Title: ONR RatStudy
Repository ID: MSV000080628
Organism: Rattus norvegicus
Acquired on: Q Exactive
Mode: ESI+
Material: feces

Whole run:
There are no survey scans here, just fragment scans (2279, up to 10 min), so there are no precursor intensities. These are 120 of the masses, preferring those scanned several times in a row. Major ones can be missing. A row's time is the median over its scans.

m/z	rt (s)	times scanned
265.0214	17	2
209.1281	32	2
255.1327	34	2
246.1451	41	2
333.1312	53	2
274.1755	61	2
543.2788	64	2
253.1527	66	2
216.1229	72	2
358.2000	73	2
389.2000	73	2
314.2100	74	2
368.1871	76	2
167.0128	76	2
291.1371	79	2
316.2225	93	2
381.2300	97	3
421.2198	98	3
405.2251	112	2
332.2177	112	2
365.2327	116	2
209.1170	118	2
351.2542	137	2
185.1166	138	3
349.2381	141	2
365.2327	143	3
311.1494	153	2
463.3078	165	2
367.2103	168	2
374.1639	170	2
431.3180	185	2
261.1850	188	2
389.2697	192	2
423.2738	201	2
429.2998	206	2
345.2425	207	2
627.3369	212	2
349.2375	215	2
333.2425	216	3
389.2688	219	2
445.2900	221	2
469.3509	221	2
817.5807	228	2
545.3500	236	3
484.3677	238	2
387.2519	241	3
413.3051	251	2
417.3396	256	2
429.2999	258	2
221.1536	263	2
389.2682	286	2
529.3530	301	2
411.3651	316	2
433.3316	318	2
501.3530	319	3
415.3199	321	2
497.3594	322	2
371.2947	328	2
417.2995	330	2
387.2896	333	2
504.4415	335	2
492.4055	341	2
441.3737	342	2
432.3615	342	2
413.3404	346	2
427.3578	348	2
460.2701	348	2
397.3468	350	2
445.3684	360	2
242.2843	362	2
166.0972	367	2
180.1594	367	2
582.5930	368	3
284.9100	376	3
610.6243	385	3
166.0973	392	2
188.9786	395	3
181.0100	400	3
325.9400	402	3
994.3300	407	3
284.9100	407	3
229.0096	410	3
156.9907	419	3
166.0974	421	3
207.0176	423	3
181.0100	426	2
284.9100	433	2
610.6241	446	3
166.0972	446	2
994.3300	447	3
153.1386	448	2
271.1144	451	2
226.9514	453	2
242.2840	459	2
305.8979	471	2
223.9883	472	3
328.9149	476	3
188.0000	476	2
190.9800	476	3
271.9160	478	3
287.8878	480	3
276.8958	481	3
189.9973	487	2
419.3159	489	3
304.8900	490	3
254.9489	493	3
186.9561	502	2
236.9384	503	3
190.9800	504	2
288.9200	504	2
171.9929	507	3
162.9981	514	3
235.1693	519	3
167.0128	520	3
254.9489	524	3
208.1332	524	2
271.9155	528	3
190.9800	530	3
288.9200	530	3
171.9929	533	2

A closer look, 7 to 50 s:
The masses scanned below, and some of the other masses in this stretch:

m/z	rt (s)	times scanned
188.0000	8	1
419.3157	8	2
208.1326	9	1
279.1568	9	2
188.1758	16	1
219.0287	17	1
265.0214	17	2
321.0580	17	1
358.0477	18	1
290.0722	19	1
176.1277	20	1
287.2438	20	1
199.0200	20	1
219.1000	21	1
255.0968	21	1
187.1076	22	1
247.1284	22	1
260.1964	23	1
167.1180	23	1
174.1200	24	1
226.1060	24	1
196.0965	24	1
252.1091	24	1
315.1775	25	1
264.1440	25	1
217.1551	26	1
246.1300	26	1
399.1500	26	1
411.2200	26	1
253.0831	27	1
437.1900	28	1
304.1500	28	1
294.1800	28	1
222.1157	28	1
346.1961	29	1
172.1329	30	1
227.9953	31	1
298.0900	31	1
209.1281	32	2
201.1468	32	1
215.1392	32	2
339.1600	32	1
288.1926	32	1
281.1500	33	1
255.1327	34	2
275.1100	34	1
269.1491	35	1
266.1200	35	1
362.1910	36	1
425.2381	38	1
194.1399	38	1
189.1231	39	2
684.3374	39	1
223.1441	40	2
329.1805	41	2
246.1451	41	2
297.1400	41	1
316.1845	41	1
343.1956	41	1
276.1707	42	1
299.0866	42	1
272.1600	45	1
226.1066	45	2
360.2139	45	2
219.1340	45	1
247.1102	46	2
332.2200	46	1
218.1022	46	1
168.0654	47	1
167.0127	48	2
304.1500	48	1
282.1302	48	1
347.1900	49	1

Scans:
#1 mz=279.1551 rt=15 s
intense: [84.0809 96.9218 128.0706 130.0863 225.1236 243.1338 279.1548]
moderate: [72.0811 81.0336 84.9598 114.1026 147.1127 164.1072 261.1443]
C11H23N2O6+; most likely C11H22N2O6 as [M+H]+. No structure assigned. Confidence 0.94.
Chance of each structure for C11H22N2O6 [M+H]+:
  NC(CCCCNCC(=O)C(O)C(O)CO)C(=O)O: 40%
  NC(CCCCNCC1(O)OCC(O)C1O)C(=O)O: 23%
  not listed: 37%
Fragment ions:
  279.1548 C11H23N2O6+ precursor
  261.1443 C11H21N2O5+ (H2O lost)
  243.1338 C11H19N2O4+ (2 H2O lost)
  225.1236 C11H17N2O3+ (3 H2O lost)
  164.1072 C10H14NO+
  147.1127 C6H15N2O2+
  130.0863 C6H12NO2+
  128.0706 C6H10NO2+
  84.0809 C5H10N+
  81.0336 C5H5O+
  72.0811 C4H10N+

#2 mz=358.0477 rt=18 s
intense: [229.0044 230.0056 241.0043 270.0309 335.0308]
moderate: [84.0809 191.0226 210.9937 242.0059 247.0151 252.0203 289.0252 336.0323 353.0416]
Reads as metal adduct ion. Confidence 0.56.

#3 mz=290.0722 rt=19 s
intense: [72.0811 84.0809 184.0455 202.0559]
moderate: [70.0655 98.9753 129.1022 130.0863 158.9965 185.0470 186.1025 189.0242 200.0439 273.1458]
Ion formula probably C8H20NO6S2+. Confidence 0.56.
Chance of each structure for C8H19NO6S2 [M+H]+:
  Improsulfan, CS(=O)(=O)OCCCNCCCOS(C)(=O)=O: 46%
  not listed: 54%
Fragment ions:
  184.0455 C5H14NO2S2+
  158.9965 C2H7O6S+
  130.0863 C6H12NO2+
  98.9753 H3O4S+
  84.0809 C5H10N+
  72.0811 C4H10N+
  70.0655 C4H8N+

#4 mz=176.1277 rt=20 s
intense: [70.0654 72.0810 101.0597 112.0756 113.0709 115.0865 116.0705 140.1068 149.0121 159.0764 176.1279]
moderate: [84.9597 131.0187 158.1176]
C8H18NO3+; most likely C8H17NO3 as [M+H]+. No structure assigned. Confidence 0.96.
Chance of each structure for C8H17NO3 [M+H]+:
  5-(2-hydroxypropylamino)pentanoic acid, CC(O)CNCCCCC(=O)O: 24%
  5-(3-hydroxypropylamino)pentanoic acid, O=C(O)CCCCNCCCO: 4%
  not listed: 72%
Fragment ions:
  176.1279 C8H18NO3+ precursor
  158.1176 C8H16NO2+ (H2O lost)
  140.1068 C8H14NO+ (2 H2O lost)
  116.0705 C5H10NO2+ (C3H8O lost)
  112.0756 C6H10NO+
  101.0597 C5H9O2+ (C3H9NO lost)
  72.0810 C4H10N+
  70.0654 C4H8N+

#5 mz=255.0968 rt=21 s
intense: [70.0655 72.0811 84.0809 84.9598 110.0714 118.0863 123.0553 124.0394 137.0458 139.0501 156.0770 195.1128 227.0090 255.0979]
Ion formula probably C11H15N2O5+. Confidence 0.66.
Fragment ions:
  255.0979 C11H15N2O5+ precursor
  139.0501 C6H7N2O2+
  124.0394 C6H6NO2+
  123.0553 C6H7N2O+
  118.0863 C5H12NO2+
  84.0809 C5H10N+
  72.0811 C4H10N+
  70.0655 C4H8N+

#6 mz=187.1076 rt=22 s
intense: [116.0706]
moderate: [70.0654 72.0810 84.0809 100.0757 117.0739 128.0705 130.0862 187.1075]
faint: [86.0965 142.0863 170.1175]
C8H15N2O3+; most likely C8H14N2O3 as [M+H]+. No structure assigned. Confidence 0.97. Likely class: Carboxylic acids and derivatives.
Chance of each structure for C8H14N2O3 [M+H]+:
  Alanyl-proline, CC(N)C(=O)N1CCCC1C(=O)O: 47%
  1-[2-(methylamino)acetyl]pyrrolidine-2-carboxylic acid, CNCC(=O)N1CCCC1C(=O)O: 4%
  not listed: 49%
Fragment ions:
  187.1075 C8H15N2O3+ precursor
  142.0863 C7H12NO2+ (CH3NO lost)
  130.0862 C6H12NO2+ (C2H3NO lost)
  128.0705 C6H10NO2+ (C2H5NO lost)
  116.0706 C5H10NO2+ (C3H5NO lost)
  100.0757 C5H10NO+ (C3H5NO2 lost)
  86.0965 C5H12N+
  84.0809 C5H10N+
  72.0810 C4H10N+
  70.0654 C4H8N+

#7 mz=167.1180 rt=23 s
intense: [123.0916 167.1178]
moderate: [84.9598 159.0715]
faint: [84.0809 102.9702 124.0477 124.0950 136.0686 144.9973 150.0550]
Ion formula probably C9H15N2O+. Confidence 0.82.
Fragment ions:
  167.1178 C9H15N2O+ precursor
  123.0916 C7H11N2+ (C2H4O lost)

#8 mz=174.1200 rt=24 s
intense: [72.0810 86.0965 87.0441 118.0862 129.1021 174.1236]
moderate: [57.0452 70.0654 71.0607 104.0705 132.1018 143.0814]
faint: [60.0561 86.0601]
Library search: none. No formula scored well.

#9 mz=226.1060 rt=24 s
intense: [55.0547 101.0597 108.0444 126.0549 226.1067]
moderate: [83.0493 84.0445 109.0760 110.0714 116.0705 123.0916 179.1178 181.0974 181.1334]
C11H16NO4+; most likely C11H15NO4 as [M+H]+. No structure assigned. Confidence 0.80.
Chance of each structure for C11H15NO4 [M+H]+:
  5-(3-hydroxy-2-methyl-4-oxo-1-pyridinyl)pentanoic acid, Cc1c(O)c(=O)ccn1CCCCC(=O)O: 24%
  not listed: 76%
Fragment ions:
  226.1067 C11H16NO4+ precursor
  126.0549 C6H8NO2+
  116.0705 C5H10NO2+
  108.0444 C6H6NO+
  101.0597 C5H9O2+
  84.0445 C4H6NO+
  83.0493 C5H7O+
  55.0547 C4H7+

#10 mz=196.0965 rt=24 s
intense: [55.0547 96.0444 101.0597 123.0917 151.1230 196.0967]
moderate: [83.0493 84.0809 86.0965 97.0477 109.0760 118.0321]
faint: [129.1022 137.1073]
C10H14NO3+; most likely C10H13NO3 as [M+H]+. No structure assigned. Confidence 0.74.
Chance of each structure for C10H13NO3 [M+H]+:
  5-(4-oxo-1-pyridinyl)pentanoic acid, O=C(O)CCCCn1ccc(=O)cc1: 10%
  not listed: 90%
Fragment ions:
  196.0967 C10H14NO3+ precursor
  101.0597 C5H9O2+ (C5H5NO lost)
  96.0444 C5H6NO+
  84.0809 C5H10N+
  83.0493 C5H7O+
  55.0547 C4H7+

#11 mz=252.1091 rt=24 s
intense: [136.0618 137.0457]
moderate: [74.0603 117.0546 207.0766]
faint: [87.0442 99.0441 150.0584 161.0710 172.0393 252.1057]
Tentatively Deoxyadenosine, Nc1ncnc2c1ncn2C1CC(O)C(CO)O1 (C10H13N5O3, [M+H]+). Confidence 0.70. Likely class: Purine nucleosides.
Chance of each structure for C10H13N5O3 [M+H]+:
  Deoxyadenosine, Nc1ncnc2c1ncn2C1CC(O)C(CO)O1: 70%
  not listed: 30%
Fragment ions:
  161.0710 C9H9N2O+ (CH5N3O2 lost)
  137.0457 C5H5N4O+
  136.0618 C5H6N5+
  117.0546 C5H9O3+
  74.0603 C3H8NO+

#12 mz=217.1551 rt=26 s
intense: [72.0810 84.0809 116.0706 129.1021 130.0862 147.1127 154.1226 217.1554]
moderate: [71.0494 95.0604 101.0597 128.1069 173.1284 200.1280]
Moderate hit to Lys-C4:0, O=C(O)C(CCCCN)NC(=O)CCC; C10H20N2O3 as [M+H]+. The formula is firmer than the structure. The spectrum does not separate it from C4:0 N-Acyl Lysine (CCCC(=O)NCCCCC(N)C(=O)O).
Fragment ions:
  217.1554 C10H21N2O3+ precursor
  200.1280 C10H18NO3+ (NH3 lost)
  154.1226 C9H16NO+ (CH5NO2 lost)
  147.1127 C6H15N2O2+ (C4H6O lost)
  130.0862 C6H12NO2+ (C4H9NO lost)
  129.1021 C6H13N2O+ (C4H8O2 lost)
  116.0706 C5H10NO2+
  84.0809 C5H10N+
  72.0810 C4H10N+
  71.0494 C4H7O+

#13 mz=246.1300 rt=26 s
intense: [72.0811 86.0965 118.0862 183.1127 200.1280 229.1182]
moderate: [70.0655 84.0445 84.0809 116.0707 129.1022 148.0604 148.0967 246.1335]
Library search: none. No formula scored well. Fragments with one fitting formula: 148.0967 C6H14NO3+, 118.0862 C5H12NO2+, 86.0965 C5H12N+, 84.0809 C5H10N+, 72.0811 C4H10N+, 70.0655 C4H8N+. Often a marker: 86.0965 (leucine or isoleucine immonium), 84.0809 (lysine or pipecolate immonium); isomers are possible.

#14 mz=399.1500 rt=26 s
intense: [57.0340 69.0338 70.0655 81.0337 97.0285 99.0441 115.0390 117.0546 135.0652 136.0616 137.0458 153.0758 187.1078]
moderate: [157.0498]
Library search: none. Formula candidates: C16H23N4O8+, score 0.11. Fragments with one fitting formula: 117.0546 C5H9O3+, 115.0390 C5H7O3+, 70.0655 C4H8N+, 57.0340 C3H5O+. Often a marker: 70.0655 (proline immonium); isomers are possible.

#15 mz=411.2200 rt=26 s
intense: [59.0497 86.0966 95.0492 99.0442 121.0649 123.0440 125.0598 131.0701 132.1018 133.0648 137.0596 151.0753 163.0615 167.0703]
Ion formula probably C17H32N4NaO6+. This ion alone may not settle the call. Confidence 0.51.
Fragment ions:
  167.0703 C9H11O3+
  163.0615 C7H7N4O+
  151.0753 C9H11O2+
  137.0596 C8H9O2+
  133.0648 C9H9O+
  132.1018 C6H14NO2+
  131.0701 C6H11O3+
  125.0598 C7H9O2+
  123.0440 C7H7O2+
  121.0649 C8H9O+
  99.0442 C5H7O2+
  95.0492 C6H7O+
  86.0966 C5H12N+
  59.0497 C3H7O+

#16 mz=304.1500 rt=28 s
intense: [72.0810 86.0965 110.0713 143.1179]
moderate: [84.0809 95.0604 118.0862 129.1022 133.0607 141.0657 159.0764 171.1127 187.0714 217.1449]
C12H22N3O6+; most likely C12H21N3O6 as [M+H]+. No structure assigned. Confidence 0.97.
Fragment ions:
  217.1449 C11H21O4+ (CHN3O2 lost)
  187.0714 C7H11N2O4+
  171.1127 C8H15N2O2+
  159.0764 C6H11N2O3+
  143.1179 C7H15N2O+
  141.0657 C6H9N2O2+
  133.0607 C4H9N2O3+
  129.1022 C6H13N2O+
  118.0862 C5H12NO2+
  110.0713 C5H8N3+
  95.0604 C5H7N2+
  86.0965 C5H12N+
  84.0809 C5H10N+
  72.0810 C4H10N+

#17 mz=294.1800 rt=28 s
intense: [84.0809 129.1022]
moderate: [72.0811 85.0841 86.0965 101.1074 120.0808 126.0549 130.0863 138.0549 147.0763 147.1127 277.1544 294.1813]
Ion formula C15H24N3O3+; adduct and structure open. Confidence 1.00. Likely class: Carboxylic acids and derivatives.
Fragment ions:
  294.1813 C15H24N3O3+ precursor
  277.1544 C15H21N2O3+ (NH3 lost)
  147.1127 C6H15N2O2+
  147.0763 C5H11N2O3+
  138.0549 C7H8NO2+
  130.0863 C6H12NO2+
  129.1022 C6H13N2O+
  126.0549 C6H8NO2+
  120.0808 C8H10N+
  101.1074 C5H13N2+
  86.0965 C5H12N+
  84.0809 C5H10N+
  72.0811 C4H10N+

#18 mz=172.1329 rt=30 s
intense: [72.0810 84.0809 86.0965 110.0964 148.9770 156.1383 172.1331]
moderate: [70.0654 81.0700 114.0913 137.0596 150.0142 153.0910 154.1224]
C9H18NO2+; most likely C9H17NO2 as [M+H]+. No structure assigned. Confidence 0.81.
Fragment ions:
  172.1331 C9H18NO2+ precursor
  154.1224 C9H16NO+ (H2O lost)
  114.0913 C6H12NO+ (C3H6O lost)
  110.0964 C7H12N+ (C2H6O2 lost)
  86.0965 C5H12N+ (C4H6O2 lost)
  84.0809 C5H10N+ (C4H8O2 lost)
  81.0700 C6H9+ (C3H9NO2 lost)
  72.0810 C4H10N+
  70.0654 C4H8N+

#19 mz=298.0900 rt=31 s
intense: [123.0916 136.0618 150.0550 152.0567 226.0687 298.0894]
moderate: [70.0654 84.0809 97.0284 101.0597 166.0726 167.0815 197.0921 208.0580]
Ion formula probably C11H17NNaO7+. This ion alone may not settle the call.

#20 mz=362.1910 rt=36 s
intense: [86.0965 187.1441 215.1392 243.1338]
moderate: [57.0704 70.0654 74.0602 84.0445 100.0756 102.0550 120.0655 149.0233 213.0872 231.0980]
C15H28N3O7+; most likely C15H27N3O7 as [M+H]+. No structure assigned. Confidence 0.98.
Chance of each structure for C15H27N3O7 [M+H]+:
  Leu-Glu-Thr, CC(C)CC(N)C(=O)NC(CCC(=O)O)C(=O)NC(C(=O)O)C(C)O: 9%
  Ile-Glu-Thr, CCC(C)C(N)C(=O)NC(CCC(=O)O)C(=O)NC(C(=O)O)C(C)O: 5%
  Leu-Thr-Glu, CC(C)CC(N)C(=O)NC(C(=O)NC(CCC(=O)O)C(=O)O)C(C)O: 4%
  not listed: 82%
Fragment ions:
  243.1338 C11H19N2O4+
  231.0980 C9H15N2O5+
  215.1392 C10H19N2O3+
  213.0872 C9H13N2O4+
  187.1441 C9H19N2O2+
  149.0233 C8H5O3+
  120.0655 C4H10NO3+
  102.0550 C4H8NO2+
  100.0756 C5H10NO+
  86.0965 C5H12N+
  84.0445 C4H6NO+
  74.0602 C3H8NO+
  70.0654 C4H8N+
  57.0704 C4H9+

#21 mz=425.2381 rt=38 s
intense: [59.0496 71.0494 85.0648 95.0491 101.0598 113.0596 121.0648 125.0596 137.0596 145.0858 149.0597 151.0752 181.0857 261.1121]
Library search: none. No formula scored well. Fragments with one fitting formula: 59.0496 C3H7O+.

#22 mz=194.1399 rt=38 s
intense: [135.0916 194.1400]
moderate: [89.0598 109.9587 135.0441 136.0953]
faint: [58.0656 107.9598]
C9H16N5+; most likely C9H15N5 as [M+H]+. No structure assigned. Confidence 0.91.
Fragment ions:
  194.1400 C9H16N5+ precursor
  135.0916 C8H11N2+ (CH5N3 lost)

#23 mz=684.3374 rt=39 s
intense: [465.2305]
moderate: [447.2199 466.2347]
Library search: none. Formula candidates: C32H55NNaO11S+, score 0.16.

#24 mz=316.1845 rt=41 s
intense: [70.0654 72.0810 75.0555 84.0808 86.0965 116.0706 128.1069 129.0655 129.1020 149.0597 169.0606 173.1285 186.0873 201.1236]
Ion formula probably C14H26N3O5+. Confidence 0.56.
Chance of each structure for C14H25N3O5 [M+H]+:
  Thr-Val-Pro, CC(C)C(NC(=O)C(N)C(C)O)C(=O)N1CCCC1C(=O)O: 22%
  Ser-Leu-Pro, CC(C)CC(NC(=O)C(N)CO)C(=O)N1CCCC1C(=O)O: 8%
  Leu-Ser-Pro, CC(C)CC(N)C(=O)NC(CO)C(=O)N1CCCC1C(=O)O: 7%
  Ser-Ile-Pro, CCC(C)C(NC(=O)C(N)CO)C(=O)N1CCCC1C(=O)O: 5%
  Val-Thr-Pro, CC(C)C(N)C(=O)NC(C(=O)N1CCCC1C(=O)O)C(C)O: 4%
  not listed: 54%
Fragment ions:
  201.1236 C9H17N2O3+
  186.0873 C7H12N3O3+
  173.1285 C8H17N2O2+
  169.0606 C7H9N2O3+
  149.0597 C9H9O2+
  129.1020 C6H13N2O+
  129.0655 C5H9N2O2+
  128.1069 C7H14NO+
  116.0706 C5H10NO2+
  86.0965 C5H12N+
  84.0808 C5H10N+
  75.0555 C2H7N2O+
  72.0810 C4H10N+
  70.0654 C4H8N+

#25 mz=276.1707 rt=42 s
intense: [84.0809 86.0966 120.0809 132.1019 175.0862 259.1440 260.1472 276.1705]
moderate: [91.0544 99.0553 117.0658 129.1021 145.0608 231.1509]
Ion formula C15H22N3O2+; adduct and structure open. Confidence 0.98.
Chance of each structure for C15H21N3O2 [M+H]+:
  3-(4-aminobutyl)-6-benzylpiperazine-2,5-dione, NCCCCC1NC(=O)C(Cc2ccccc2)NC1=O: 11%
  not listed: 89%
Fragment ions:
  276.1705 C15H22N3O2+ precursor
  259.1440 C15H19N2O2+ (NH3 lost)
  231.1509 C14H19N2O+ (CH3NO lost)
  175.0862 C10H11N2O+
  132.1019 C6H14NO2+
  129.1021 C6H13N2O+
  120.0809 C8H10N+
  117.0658 C4H9N2O2+
  99.0553 C4H7N2O+
  91.0544 C7H7+
  86.0966 C5H12N+
  84.0809 C5H10N+

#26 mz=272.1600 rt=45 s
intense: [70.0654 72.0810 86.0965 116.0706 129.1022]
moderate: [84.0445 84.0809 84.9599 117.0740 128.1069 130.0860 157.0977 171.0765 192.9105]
C12H22N3O4+; most likely C12H21N3O4 as [M+H]+. No structure assigned. Confidence 0.96.
Chance of each structure for C12H21N3O4 [M+H]+:
  Gly-Val-Pro, CC(C)C(NC(=O)CN)C(=O)N1CCCC1C(=O)O: 13%
  CCC(C)C(NC(N)=O)C(=O)N1CCCC1C(=O)O (in silico): 4%
  not listed: 83%
Fragment ions:
  171.0765 C7H11N2O3+
  157.0977 C7H13N2O2+
  130.0860 C6H12NO2+
  129.1022 C6H13N2O+
  128.1069 C7H14NO+
  116.0706 C5H10NO2+
  86.0965 C5H12N+
  84.0809 C5H10N+
  84.0445 C4H6NO+
  72.0810 C4H10N+
  70.0654 C4H8N+

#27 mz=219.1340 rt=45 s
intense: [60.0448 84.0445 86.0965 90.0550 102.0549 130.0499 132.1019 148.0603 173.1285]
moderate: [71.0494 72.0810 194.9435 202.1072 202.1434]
C9H19N2O4+; most likely C9H18N2O4 as [M+H]+. No structure assigned. Confidence 0.99.
Fragment ions:
  202.1072 C9H16NO4+ (NH3 lost)
  173.1285 C8H17N2O2+ (CH2O2 lost)
  148.0603 C5H10NO4+ (C4H9N lost)
  132.1019 C6H14NO2+ (C3H5NO2 lost)
  130.0499 C5H8NO3+ (C4H11NO lost)
  102.0549 C4H8NO2+
  90.0550 C3H8NO2+
  86.0965 C5H12N+
  84.0445 C4H6NO+
  72.0810 C4H10N+
  71.0494 C4H7O+
  60.0448 C2H6NO+

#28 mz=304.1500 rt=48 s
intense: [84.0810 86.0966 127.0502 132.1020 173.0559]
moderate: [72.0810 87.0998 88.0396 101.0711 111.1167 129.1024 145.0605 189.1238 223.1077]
C12H22N3O6+; most likely C12H21N3O6 as [M+H]+. No structure assigned. Confidence 0.96.
Chance of each structure for C12H21N3O6 [M+H]+:
  Gly-Asp-Ile, CCC(C)C(NC(=O)C(CC(=O)O)NC(=O)CN)C(=O)O: 14%
  Gly-Asp-Leu, CC(C)CC(NC(=O)C(CC(=O)O)NC(=O)CN)C(=O)O: 7%
  Asp-Gly-Leu, CC(C)CC(NC(=O)CNC(=O)C(N)CC(=O)O)C(=O)O: 4%
  not listed: 75%
Fragment ions:
  223.1077 C11H15N2O3+
  189.1238 C8H17N2O3+
  173.0559 C6H9N2O4+
  145.0605 C5H9N2O3+
  132.1020 C6H14NO2+
  129.1024 C6H13N2O+
  127.0502 C5H7N2O2+
  111.1167 C8H15+
  101.0711 C4H9N2O+
  88.0396 C3H6NO2+
  86.0966 C5H12N+
  84.0810 C5H10N+
  72.0810 C4H10N+

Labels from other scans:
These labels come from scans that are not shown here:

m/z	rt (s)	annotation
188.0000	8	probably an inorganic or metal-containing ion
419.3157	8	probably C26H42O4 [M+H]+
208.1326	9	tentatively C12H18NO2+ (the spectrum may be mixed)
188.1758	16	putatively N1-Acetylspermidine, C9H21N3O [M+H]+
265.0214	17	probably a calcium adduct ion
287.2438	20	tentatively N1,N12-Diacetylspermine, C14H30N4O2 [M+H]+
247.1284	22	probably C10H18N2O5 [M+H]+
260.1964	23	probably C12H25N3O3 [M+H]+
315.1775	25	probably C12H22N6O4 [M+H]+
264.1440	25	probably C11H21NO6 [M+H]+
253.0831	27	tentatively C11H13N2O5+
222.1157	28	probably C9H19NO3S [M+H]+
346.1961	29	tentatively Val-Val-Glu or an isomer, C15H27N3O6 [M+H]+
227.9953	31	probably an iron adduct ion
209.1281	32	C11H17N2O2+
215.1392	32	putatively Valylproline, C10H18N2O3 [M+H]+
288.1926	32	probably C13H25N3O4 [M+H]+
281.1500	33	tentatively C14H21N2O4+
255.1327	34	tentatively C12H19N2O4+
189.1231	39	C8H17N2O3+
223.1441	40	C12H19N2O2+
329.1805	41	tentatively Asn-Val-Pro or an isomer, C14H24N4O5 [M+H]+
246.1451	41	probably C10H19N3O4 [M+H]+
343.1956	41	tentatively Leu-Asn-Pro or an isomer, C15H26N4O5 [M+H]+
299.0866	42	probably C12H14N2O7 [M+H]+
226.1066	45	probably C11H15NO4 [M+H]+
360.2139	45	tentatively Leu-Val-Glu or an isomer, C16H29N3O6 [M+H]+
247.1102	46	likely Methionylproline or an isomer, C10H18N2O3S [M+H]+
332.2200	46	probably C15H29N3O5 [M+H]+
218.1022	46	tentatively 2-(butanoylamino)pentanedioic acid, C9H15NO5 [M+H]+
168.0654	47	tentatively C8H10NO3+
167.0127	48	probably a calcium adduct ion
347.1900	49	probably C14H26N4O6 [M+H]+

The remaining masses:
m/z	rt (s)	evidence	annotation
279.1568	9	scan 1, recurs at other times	probably C11H22N2O6 [M+H]+ (perhaps background, or a peak's tail)
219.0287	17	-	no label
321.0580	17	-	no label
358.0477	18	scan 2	probably a metal adduct ion
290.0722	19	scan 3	tentatively C8H20NO6S2+
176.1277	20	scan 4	probably C8H17NO3 [M+H]+
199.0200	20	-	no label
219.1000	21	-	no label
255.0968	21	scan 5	tentatively C11H15N2O5+
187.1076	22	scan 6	probably C8H14N2O3 [M+H]+
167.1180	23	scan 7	tentatively C9H15N2O+
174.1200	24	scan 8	no label
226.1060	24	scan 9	probably C11H15NO4 [M+H]+
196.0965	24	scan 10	probably C10H13NO3 [M+H]+
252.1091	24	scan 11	tentatively Deoxyadenosine, C10H13N5O3 [M+H]+
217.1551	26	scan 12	tentatively Lys-C4:0 or an isomer, C10H20N2O3 [M+H]+
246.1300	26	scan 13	no label
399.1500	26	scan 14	no label
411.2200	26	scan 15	tentatively C17H32N4NaO6+
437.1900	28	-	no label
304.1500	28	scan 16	probably C12H21N3O6 [M+H]+
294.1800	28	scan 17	C15H24N3O3+
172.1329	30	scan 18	probably C9H17NO2 [M+H]+
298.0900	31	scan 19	tentatively C11H17NNaO7+
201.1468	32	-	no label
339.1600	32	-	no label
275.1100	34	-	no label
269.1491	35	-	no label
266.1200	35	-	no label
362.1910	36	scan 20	probably C15H27N3O7 [M+H]+
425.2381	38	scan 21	no label
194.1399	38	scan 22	probably C9H15N5 [M+H]+
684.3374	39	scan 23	no label
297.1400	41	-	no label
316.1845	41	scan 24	tentatively C14H26N3O5+
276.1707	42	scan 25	C15H22N3O2+
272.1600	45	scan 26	probably C12H21N3O4 [M+H]+
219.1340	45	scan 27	probably C9H18N2O4 [M+H]+
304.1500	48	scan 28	probably C12H21N3O6 [M+H]+
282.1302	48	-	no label